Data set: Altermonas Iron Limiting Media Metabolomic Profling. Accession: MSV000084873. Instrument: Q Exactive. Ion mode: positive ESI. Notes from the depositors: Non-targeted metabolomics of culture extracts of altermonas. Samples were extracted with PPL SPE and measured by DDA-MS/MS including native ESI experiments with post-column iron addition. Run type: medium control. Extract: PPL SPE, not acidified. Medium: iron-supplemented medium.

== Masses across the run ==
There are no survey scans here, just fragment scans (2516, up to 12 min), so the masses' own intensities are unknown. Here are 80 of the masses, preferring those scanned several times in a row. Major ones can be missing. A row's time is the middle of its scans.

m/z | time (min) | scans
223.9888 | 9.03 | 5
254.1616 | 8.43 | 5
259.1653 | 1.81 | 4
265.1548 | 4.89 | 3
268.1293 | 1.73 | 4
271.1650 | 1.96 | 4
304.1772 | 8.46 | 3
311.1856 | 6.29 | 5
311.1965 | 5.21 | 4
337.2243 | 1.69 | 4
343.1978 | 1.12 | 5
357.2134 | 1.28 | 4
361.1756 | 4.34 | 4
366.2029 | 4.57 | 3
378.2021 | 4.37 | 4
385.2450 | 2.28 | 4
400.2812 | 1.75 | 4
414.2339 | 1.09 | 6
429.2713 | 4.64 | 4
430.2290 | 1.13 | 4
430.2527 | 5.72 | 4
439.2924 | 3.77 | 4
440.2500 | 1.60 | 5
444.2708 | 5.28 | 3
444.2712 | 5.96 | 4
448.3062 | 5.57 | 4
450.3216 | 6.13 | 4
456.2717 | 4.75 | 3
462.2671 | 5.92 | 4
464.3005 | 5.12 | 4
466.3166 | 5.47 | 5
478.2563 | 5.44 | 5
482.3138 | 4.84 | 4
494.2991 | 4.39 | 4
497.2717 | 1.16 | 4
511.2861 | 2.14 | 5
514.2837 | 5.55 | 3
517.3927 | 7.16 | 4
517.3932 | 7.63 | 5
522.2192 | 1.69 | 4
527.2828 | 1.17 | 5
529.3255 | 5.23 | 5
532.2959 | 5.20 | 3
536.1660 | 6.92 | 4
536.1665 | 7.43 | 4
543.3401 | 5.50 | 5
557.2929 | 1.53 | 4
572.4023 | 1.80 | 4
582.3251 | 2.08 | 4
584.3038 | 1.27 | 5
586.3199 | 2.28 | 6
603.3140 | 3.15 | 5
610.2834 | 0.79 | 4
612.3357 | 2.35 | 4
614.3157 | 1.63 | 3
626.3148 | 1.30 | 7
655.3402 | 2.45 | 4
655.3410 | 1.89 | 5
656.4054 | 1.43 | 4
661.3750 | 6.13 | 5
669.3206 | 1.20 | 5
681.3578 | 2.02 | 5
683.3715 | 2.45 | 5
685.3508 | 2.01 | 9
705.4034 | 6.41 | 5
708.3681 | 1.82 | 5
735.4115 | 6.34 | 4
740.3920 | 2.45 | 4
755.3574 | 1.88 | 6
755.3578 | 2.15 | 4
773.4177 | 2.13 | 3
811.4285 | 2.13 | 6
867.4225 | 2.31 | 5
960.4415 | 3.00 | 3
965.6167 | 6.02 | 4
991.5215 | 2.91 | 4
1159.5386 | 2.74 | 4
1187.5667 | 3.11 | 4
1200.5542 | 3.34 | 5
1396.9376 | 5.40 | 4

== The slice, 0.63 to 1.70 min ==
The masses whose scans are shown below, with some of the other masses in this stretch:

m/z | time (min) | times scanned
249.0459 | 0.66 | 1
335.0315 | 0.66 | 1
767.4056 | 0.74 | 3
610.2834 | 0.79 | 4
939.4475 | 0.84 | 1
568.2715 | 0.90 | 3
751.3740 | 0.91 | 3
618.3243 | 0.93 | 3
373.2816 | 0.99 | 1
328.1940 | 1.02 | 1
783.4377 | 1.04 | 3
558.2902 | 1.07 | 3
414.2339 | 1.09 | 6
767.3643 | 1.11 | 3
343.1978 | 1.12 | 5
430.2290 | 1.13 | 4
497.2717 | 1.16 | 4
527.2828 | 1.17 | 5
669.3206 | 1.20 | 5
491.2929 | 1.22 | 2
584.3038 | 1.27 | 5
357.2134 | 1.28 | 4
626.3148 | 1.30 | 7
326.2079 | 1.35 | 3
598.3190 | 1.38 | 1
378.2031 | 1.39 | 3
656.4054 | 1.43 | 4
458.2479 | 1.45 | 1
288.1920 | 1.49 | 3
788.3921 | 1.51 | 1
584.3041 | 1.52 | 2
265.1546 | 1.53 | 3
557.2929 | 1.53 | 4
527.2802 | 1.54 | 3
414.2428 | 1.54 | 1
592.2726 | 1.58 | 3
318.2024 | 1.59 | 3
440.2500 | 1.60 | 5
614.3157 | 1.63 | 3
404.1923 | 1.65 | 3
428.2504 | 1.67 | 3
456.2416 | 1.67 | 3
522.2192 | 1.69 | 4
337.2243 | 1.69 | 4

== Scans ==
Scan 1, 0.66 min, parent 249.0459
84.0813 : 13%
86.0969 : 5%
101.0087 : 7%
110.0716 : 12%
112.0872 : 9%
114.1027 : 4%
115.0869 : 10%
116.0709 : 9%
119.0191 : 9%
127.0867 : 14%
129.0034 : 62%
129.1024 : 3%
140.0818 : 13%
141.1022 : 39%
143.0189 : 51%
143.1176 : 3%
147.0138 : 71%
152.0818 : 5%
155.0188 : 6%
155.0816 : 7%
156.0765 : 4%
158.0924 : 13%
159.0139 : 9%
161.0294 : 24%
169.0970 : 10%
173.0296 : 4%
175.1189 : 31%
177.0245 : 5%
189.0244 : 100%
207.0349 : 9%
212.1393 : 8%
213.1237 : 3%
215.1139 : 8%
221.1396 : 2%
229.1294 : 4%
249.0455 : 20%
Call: Tentative composition C8H14N2O3PS+.

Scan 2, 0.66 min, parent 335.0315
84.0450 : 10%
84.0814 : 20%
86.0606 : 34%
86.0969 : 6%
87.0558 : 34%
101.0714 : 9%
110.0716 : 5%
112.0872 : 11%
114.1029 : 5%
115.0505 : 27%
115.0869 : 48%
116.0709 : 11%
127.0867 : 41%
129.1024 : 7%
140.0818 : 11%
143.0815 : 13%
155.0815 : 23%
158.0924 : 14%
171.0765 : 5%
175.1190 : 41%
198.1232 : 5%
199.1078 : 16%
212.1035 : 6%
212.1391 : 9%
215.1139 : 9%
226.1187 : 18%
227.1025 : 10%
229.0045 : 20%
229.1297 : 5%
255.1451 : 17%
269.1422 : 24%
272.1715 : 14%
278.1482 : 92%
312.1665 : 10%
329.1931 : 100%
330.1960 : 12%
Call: By mass alone: 129.1024 C6H13N2O+, 127.0867 C6H11N2O+, 116.0709 C5H10NO2+, 115.0869 C5H11N2O+, 115.0505 C4H7N2O2+, 101.0714 C4H9N2O+, 87.0558 C3H7N2O+, 86.0969 C5H12N+, 86.0606 C4H8NO+, 84.0814 C5H10N+, 84.0450 C4H6NO+.

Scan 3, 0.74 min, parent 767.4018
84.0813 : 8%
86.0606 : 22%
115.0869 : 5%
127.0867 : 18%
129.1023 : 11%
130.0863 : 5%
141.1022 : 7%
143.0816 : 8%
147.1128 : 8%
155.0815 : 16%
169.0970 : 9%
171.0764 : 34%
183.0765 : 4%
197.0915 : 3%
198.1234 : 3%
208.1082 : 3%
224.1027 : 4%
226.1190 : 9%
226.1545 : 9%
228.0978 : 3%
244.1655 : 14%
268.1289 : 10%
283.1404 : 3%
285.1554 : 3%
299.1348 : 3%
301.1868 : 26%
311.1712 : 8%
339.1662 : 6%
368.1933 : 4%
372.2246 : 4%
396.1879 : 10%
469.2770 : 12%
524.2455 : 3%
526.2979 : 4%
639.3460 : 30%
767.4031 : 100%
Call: Tentative composition C33H55N10O11+. Estimated probability 0.57.
Assigned peaks:
  84.0813 C5H10N+
  86.0606 C4H8NO+
  115.0869 C5H11N2O+
  127.0867 C6H11N2O+
  129.1023 C6H13N2O+
  130.0863 C6H12NO2+
  141.1022 C7H13N2O+
  143.0816 C6H11N2O2+
  147.1128 C6H15N2O2+
  155.0815 C7H11N2O2+
  169.0970 C8H13N2O2+
  171.0764 C7H11N2O3+
  183.0765 C8H11N2O3+
  197.0915 C9H13N2O3+
  198.1234 C9H16N3O2+
  208.1082 C10H14N3O2+
  224.1027 C10H14N3O3+
  226.1190 C10H16N3O3+
  226.1545 C11H20N3O2+
  228.0978 C9H14N3O4+
  244.1655 C11H22N3O3+
  268.1289 C12H18N3O4+
  301.1868 C13H25N4O4+
  524.2455 C22H34N7O8+
  639.3460 C28H47N8O9+
  767.4031 precursor

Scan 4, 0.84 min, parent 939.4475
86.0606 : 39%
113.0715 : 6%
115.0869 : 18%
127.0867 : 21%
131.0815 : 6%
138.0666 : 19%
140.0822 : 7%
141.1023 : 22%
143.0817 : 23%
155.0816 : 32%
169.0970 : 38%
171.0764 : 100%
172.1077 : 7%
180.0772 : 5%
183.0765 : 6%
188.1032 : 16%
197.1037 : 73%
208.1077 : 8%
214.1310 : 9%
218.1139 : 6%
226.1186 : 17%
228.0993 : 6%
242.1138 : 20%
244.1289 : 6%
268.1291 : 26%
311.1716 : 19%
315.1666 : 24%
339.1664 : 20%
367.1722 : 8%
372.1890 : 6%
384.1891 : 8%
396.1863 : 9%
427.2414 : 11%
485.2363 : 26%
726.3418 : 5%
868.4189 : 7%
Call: By mass alone: 172.1077 C7H14N3O2+, 171.0764 C7H11N2O3+, 155.0816 C7H11N2O2+, 143.0817 C6H11N2O2+, 141.1023 C7H13N2O+, 131.0815 C5H11N2O2+, 127.0867 C6H11N2O+, 115.0869 C5H11N2O+, 113.0715 C5H9N2O+, 86.0606 C4H8NO+.

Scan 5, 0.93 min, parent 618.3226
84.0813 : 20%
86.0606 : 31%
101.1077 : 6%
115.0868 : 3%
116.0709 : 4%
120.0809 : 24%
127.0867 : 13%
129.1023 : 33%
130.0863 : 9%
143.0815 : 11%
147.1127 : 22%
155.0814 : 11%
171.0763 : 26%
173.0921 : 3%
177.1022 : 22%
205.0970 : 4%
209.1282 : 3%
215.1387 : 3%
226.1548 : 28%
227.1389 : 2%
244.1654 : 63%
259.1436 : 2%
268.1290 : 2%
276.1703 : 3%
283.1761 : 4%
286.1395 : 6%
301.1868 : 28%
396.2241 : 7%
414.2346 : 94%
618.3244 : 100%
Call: Likely NCCCCC(NC(=O)C1CCCN1C(=O)CNC(=O)C1CC(O)CN1C(=O)C(Cc1ccccc1)NC(=O)CN)C(=O)O or a close isomer (C29H43N7O8, [M+H]+). Estimated probability 0.75. Class: Carboxylic acids and derivatives.
Assigned peaks:
  84.0813 C5H10N+
  86.0606 C4H8NO+
  101.1077 C5H13N2+
  116.0709 C5H10NO2+
  120.0809 C8H10N+
  127.0867 C6H11N2O+
  129.1023 C6H13N2O+
  130.0863 C6H12NO2+
  143.0815 C6H11N2O2+
  147.1127 C6H15N2O2+
  155.0814 C7H11N2O2+
  171.0763 C7H11N2O3+
  177.1022 C10H13N2O+
  205.0970 C11H13N2O2+
  226.1548 C11H20N3O2+
  244.1654 C11H22N3O3+
  286.1395 C12H20N3O5+
  301.1868 C13H25N4O4+
  396.2241 C18H30N5O5+
  414.2346 C18H32N5O6+
  618.3244 precursor

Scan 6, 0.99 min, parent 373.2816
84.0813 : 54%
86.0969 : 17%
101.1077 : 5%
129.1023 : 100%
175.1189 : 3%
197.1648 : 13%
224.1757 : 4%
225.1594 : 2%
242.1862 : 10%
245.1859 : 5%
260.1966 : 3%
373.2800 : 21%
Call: [M+H]+ of C18H36N4O4; a weak lead is Leu-Lys-Leu, CC(C)CC(N)C(=O)NC(CCCCN)C(=O)NC(CC(C)C)C(=O)O or something close to it. Estimated probability 0.52. Class: Polypeptides.
Assigned peaks:
  84.0813 C5H10N+
  86.0969 C5H12N+
  101.1077 C5H13N2+
  129.1023 C6H13N2O+
  197.1648 C11H21N2O+
  242.1862 C12H24N3O2+
  245.1859 C12H25N2O3+
  373.2800 precursor

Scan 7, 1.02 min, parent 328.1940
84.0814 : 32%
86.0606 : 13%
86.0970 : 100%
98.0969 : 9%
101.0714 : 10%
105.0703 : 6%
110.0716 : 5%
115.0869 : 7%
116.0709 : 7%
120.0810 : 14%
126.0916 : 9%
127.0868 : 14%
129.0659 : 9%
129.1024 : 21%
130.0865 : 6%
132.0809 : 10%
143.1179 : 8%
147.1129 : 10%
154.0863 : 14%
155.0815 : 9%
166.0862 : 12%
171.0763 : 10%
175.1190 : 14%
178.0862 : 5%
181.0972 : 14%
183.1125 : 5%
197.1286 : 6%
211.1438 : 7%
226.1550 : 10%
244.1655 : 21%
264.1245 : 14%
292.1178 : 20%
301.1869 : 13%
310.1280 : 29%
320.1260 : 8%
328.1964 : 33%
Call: Formula candidates: C17H30NO3S+ 0.59. Top candidate: [M+H]+ of C17H29NO3S. If C17H30NO3S+: peaks explained: 178.0862 C10H12NO2+, 166.0862 C9H12NO2+, 154.0863 C8H12NO2+, 132.0809 C9H10N+, 130.0865 C6H12NO2+, 126.0916 C7H12NO+, 120.0810 C8H10N+, 116.0709 C5H10NO2+, 105.0703 C8H9+, 98.0969 C6H12N+, 86.0970 C5H12N+, 86.0606 C4H8NO+, 84.0814 C5H10N+.

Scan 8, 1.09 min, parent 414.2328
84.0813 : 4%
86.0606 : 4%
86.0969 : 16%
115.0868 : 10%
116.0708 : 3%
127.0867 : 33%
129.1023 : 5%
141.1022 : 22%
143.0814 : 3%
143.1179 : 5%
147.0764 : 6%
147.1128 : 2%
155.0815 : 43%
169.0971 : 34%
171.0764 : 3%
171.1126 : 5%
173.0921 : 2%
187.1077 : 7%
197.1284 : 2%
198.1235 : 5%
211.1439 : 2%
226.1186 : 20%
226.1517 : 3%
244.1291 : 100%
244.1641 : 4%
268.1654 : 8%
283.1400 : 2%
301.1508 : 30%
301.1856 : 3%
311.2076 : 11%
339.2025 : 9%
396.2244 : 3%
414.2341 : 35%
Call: [M+H]+ of C18H31N5O6; a weak lead is NCCCCC(NC(=O)C1CCCN1C(=O)CNC(=O)C1CC(O)CN1)C(=O)O or something close to it. Estimated probability 0.60. Class: Polypeptides. A better scan would help confirm this.
Assigned peaks:
  86.0969 C5H12N+
  115.0868 C5H11N2O+
  127.0867 C6H11N2O+
  129.1023 C6H13N2O+
  141.1022 C7H13N2O+
  143.1179 C7H15N2O+
  147.0764 C5H11N2O3+
  155.0815 C7H11N2O2+
  169.0971 C8H13N2O2+
  171.1126 C8H15N2O2+
  187.1077 C8H15N2O3+
  198.1235 C9H16N3O2+
  226.1186 C10H16N3O3+
  244.1291 C10H18N3O4+
  268.1654 C13H22N3O3+
  301.1508 C12H21N4O5+
  311.2076 C15H27N4O3+
  339.2025 C16H27N4O4+ (loss of C2H5NO2)
  414.2341 precursor

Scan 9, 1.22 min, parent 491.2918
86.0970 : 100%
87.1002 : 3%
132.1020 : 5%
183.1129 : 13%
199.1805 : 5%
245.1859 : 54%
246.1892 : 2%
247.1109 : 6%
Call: By mass alone: 86.0970 C5H12N+. Formula candidates: C30H39N2O4+ 0.19.

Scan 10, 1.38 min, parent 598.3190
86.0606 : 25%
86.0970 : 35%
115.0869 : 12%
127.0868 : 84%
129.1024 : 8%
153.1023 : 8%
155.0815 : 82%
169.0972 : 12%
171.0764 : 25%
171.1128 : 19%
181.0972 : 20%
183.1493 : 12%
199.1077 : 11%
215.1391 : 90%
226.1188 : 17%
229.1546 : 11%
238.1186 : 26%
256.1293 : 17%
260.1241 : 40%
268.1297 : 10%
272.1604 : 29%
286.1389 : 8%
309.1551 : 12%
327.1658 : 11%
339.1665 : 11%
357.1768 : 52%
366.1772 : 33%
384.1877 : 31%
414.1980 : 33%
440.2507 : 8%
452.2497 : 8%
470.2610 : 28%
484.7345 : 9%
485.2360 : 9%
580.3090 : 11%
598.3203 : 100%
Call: Likely formula C26H43N7O9 ([M+H]+, ion C26H44N7O9+). Estimated probability 0.84.
Assigned peaks:
  86.0606 C4H8NO+
  86.0970 C5H12N+
  115.0869 C5H11N2O+
  127.0868 C6H11N2O+
  129.1024 C6H13N2O+
  153.1023 C8H13N2O+
  155.0815 C7H11N2O2+
  169.0972 C8H13N2O2+
  171.0764 C7H11N2O3+
  171.1128 C8H15N2O2+
  181.0972 C9H13N2O2+
  183.1493 C10H19N2O+
  199.1077 C9H15N2O3+
  215.1391 C10H19N2O3+
  226.1188 C10H16N3O3+
  229.1546 C11H21N2O3+
  238.1186 C11H16N3O3+
  256.1293 C11H18N3O4+
  260.1241 C10H18N3O5+
  272.1604 C12H22N3O4+
  357.1768 C15H25N4O6+
  384.1877 C16H26N5O6+
  414.1980 C17H28N5O7+
  440.2507 C20H34N5O6+
  452.2497 C21H34N5O6+
  470.2610 C21H36N5O7+
  485.2360 C20H33N6O8+
  580.3090 C26H42N7O8+ (loss of H2O)
  598.3203 precursor

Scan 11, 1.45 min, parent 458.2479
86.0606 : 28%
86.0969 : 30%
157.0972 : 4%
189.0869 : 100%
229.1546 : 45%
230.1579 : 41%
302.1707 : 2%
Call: By mass alone: 86.0969 C5H12N+, 86.0606 C4H8NO+.

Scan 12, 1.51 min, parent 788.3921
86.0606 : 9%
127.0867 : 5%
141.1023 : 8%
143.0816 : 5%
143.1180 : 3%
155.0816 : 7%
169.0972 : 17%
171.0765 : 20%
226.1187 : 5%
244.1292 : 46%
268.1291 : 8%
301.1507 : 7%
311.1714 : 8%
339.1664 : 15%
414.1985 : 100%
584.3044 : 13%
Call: By mass alone: 171.0765 C7H11N2O3+, 169.0972 C8H13N2O2+, 155.0816 C7H11N2O2+, 141.1023 C7H13N2O+, 86.0606 C4H8NO+.

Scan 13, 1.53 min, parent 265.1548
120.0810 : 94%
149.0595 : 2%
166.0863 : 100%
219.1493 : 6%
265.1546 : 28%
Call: [M+H]+ of C14H20N2O3; a weak lead is 2-(5-aminopentanoylamino)-3-phenylpropanoic acid, NCCCCC(=O)NC(Cc1ccccc1)C(=O)O or something close to it. Estimated probability 0.51. Class: Carboxylic acids and derivatives.
Candidates for C14H20N2O3 [M+H]+, with the chance of each:
  2-(5-aminopentanoylamino)-3-phenylpropanoic acid, NCCCCC(=O)NC(Cc1ccccc1)C(=O)O: 0.17
  2-(4-aminopentanoylamino)-3-phenylpropanoic acid, CC(N)CCC(=O)NC(Cc1ccccc1)C(=O)O: 0.11
  2-[(4-amino-2-methylbutanoyl)amino]-3-phenylpropanoic acid, CC(CCN)C(=O)NC(Cc1ccccc1)C(=O)O: 0.04
  none of these: 0.68
Assigned peaks:
  120.0810 C8H10N+
  166.0863 C9H12NO2+ (loss of C5H9NO)
  219.1493 C13H19N2O+ (loss of CH2O2)
  265.1546 precursor

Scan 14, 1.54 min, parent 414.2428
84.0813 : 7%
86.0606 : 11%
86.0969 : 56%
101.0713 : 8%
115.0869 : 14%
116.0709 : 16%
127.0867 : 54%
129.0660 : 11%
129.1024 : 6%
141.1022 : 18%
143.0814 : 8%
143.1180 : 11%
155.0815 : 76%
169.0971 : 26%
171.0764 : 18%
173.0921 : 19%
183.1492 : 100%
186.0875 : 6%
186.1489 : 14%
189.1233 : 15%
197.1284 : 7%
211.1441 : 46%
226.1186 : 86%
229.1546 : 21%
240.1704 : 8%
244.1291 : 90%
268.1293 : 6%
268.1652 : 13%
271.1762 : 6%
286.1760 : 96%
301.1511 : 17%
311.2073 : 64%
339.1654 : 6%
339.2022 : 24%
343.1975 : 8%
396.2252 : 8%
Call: By mass alone: 173.0921 C7H13N2O3+, 171.0764 C7H11N2O3+, 155.0815 C7H11N2O2+, 143.1180 C7H15N2O+, 143.0814 C6H11N2O2+, 141.1022 C7H13N2O+, 129.1024 C6H13N2O+, 129.0660 C5H9N2O2+, 127.0867 C6H11N2O+, 116.0709 C5H10NO2+, 115.0869 C5H11N2O+, 101.0713 C4H9N2O+, 86.0969 C5H12N+, 86.0606 C4H8NO+, 84.0813 C5H10N+. Formula candidates: C20H36N3O4S+ 0.46.

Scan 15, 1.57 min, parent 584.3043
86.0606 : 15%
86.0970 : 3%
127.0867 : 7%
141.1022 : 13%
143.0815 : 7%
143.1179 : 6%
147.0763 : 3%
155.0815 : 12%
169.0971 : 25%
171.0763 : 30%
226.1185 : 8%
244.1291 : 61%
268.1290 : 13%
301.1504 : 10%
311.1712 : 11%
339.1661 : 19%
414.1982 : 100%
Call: Tentative composition C25H42N7O9+. Estimated probability 0.64.
Assigned peaks:
  86.0606 C4H8NO+
  127.0867 C6H11N2O+
  141.1022 C7H13N2O+
  143.0815 C6H11N2O2+
  143.1179 C7H15N2O+
  155.0815 C7H11N2O2+
  169.0971 C8H13N2O2+
  171.0763 C7H11N2O3+
  226.1185 C10H16N3O3+
  244.1291 C10H18N3O4+
  268.1290 C12H18N3O4+
  414.1982 C17H28N5O7+

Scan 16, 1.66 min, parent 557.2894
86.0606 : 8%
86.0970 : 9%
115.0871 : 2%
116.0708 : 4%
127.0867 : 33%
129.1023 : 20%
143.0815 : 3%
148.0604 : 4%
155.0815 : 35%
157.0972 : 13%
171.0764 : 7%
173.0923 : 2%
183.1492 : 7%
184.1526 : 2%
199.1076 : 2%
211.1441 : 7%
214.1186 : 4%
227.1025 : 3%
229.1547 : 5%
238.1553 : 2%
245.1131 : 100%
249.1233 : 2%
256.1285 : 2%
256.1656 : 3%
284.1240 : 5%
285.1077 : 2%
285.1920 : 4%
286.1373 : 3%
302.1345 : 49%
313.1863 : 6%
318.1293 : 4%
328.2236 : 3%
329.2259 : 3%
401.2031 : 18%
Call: By mass alone: 171.0764 C7H11N2O3+, 157.0972 C7H13N2O2+, 155.0815 C7H11N2O2+, 129.1023 C6H13N2O+, 127.0867 C6H11N2O+, 86.0970 C5H12N+, 86.0606 C4H8NO+. Formula candidates: C27H45N2O8S+ 0.09.

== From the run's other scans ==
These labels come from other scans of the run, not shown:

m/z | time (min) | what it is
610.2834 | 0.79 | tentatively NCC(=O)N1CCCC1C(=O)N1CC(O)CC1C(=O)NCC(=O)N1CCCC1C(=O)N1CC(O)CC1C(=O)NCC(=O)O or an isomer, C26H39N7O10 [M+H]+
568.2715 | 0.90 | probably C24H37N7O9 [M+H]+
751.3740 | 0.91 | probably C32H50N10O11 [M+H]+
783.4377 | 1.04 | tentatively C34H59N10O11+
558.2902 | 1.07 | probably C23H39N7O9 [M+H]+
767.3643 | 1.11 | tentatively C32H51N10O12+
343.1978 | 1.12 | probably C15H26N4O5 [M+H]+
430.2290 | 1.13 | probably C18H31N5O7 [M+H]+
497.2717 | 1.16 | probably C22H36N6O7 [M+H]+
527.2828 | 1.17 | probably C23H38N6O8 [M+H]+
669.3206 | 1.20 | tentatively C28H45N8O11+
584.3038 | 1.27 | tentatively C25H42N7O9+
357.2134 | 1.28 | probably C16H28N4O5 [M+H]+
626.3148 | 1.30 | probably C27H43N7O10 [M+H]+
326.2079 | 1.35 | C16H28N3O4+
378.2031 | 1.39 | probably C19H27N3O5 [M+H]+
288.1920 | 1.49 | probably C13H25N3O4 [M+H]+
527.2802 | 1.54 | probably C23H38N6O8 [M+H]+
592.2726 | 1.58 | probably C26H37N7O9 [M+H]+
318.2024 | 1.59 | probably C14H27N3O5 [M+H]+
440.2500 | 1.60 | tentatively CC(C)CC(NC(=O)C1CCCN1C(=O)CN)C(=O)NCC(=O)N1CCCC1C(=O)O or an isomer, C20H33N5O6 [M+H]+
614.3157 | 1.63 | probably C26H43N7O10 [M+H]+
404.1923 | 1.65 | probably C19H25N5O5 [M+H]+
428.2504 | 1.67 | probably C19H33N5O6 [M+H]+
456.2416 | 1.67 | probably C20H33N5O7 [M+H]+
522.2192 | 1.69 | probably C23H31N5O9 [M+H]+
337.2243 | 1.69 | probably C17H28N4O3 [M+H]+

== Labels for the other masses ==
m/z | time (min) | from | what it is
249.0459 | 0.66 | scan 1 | tentatively C8H14N2O3PS+
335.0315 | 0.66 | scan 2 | unknown
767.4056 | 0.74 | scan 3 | tentatively C33H55N10O11+
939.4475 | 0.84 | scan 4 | unknown
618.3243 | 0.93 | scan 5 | likely NCCCCC(NC(=O)C1CCCN1C(=O)CNC(=O)C1CC(O)CN1C(=O)C(Cc1ccccc1)NC(=O)CN)C(=O)O or an isomer, C29H43N7O8 [M+H]+
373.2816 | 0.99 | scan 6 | tentatively Leu-Lys-Leu or an isomer, C18H36N4O4 [M+H]+
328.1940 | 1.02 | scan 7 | unknown
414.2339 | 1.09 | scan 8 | tentatively NCCCCC(NC(=O)C1CCCN1C(=O)CNC(=O)C1CC(O)CN1)C(=O)O or an isomer, C18H31N5O6 [M+H]+
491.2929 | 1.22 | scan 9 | unknown
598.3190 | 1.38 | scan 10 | probably C26H43N7O9 [M+H]+
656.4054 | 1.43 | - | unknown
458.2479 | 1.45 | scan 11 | unknown
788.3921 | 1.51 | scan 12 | unknown
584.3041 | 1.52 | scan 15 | tentatively C25H42N7O9+
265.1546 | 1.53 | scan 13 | tentatively 2-(5-aminopentanoylamino)-3-phenylpropanoic acid or an isomer, C14H20N2O3 [M+H]+
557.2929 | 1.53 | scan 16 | unknown
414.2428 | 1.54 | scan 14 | unknown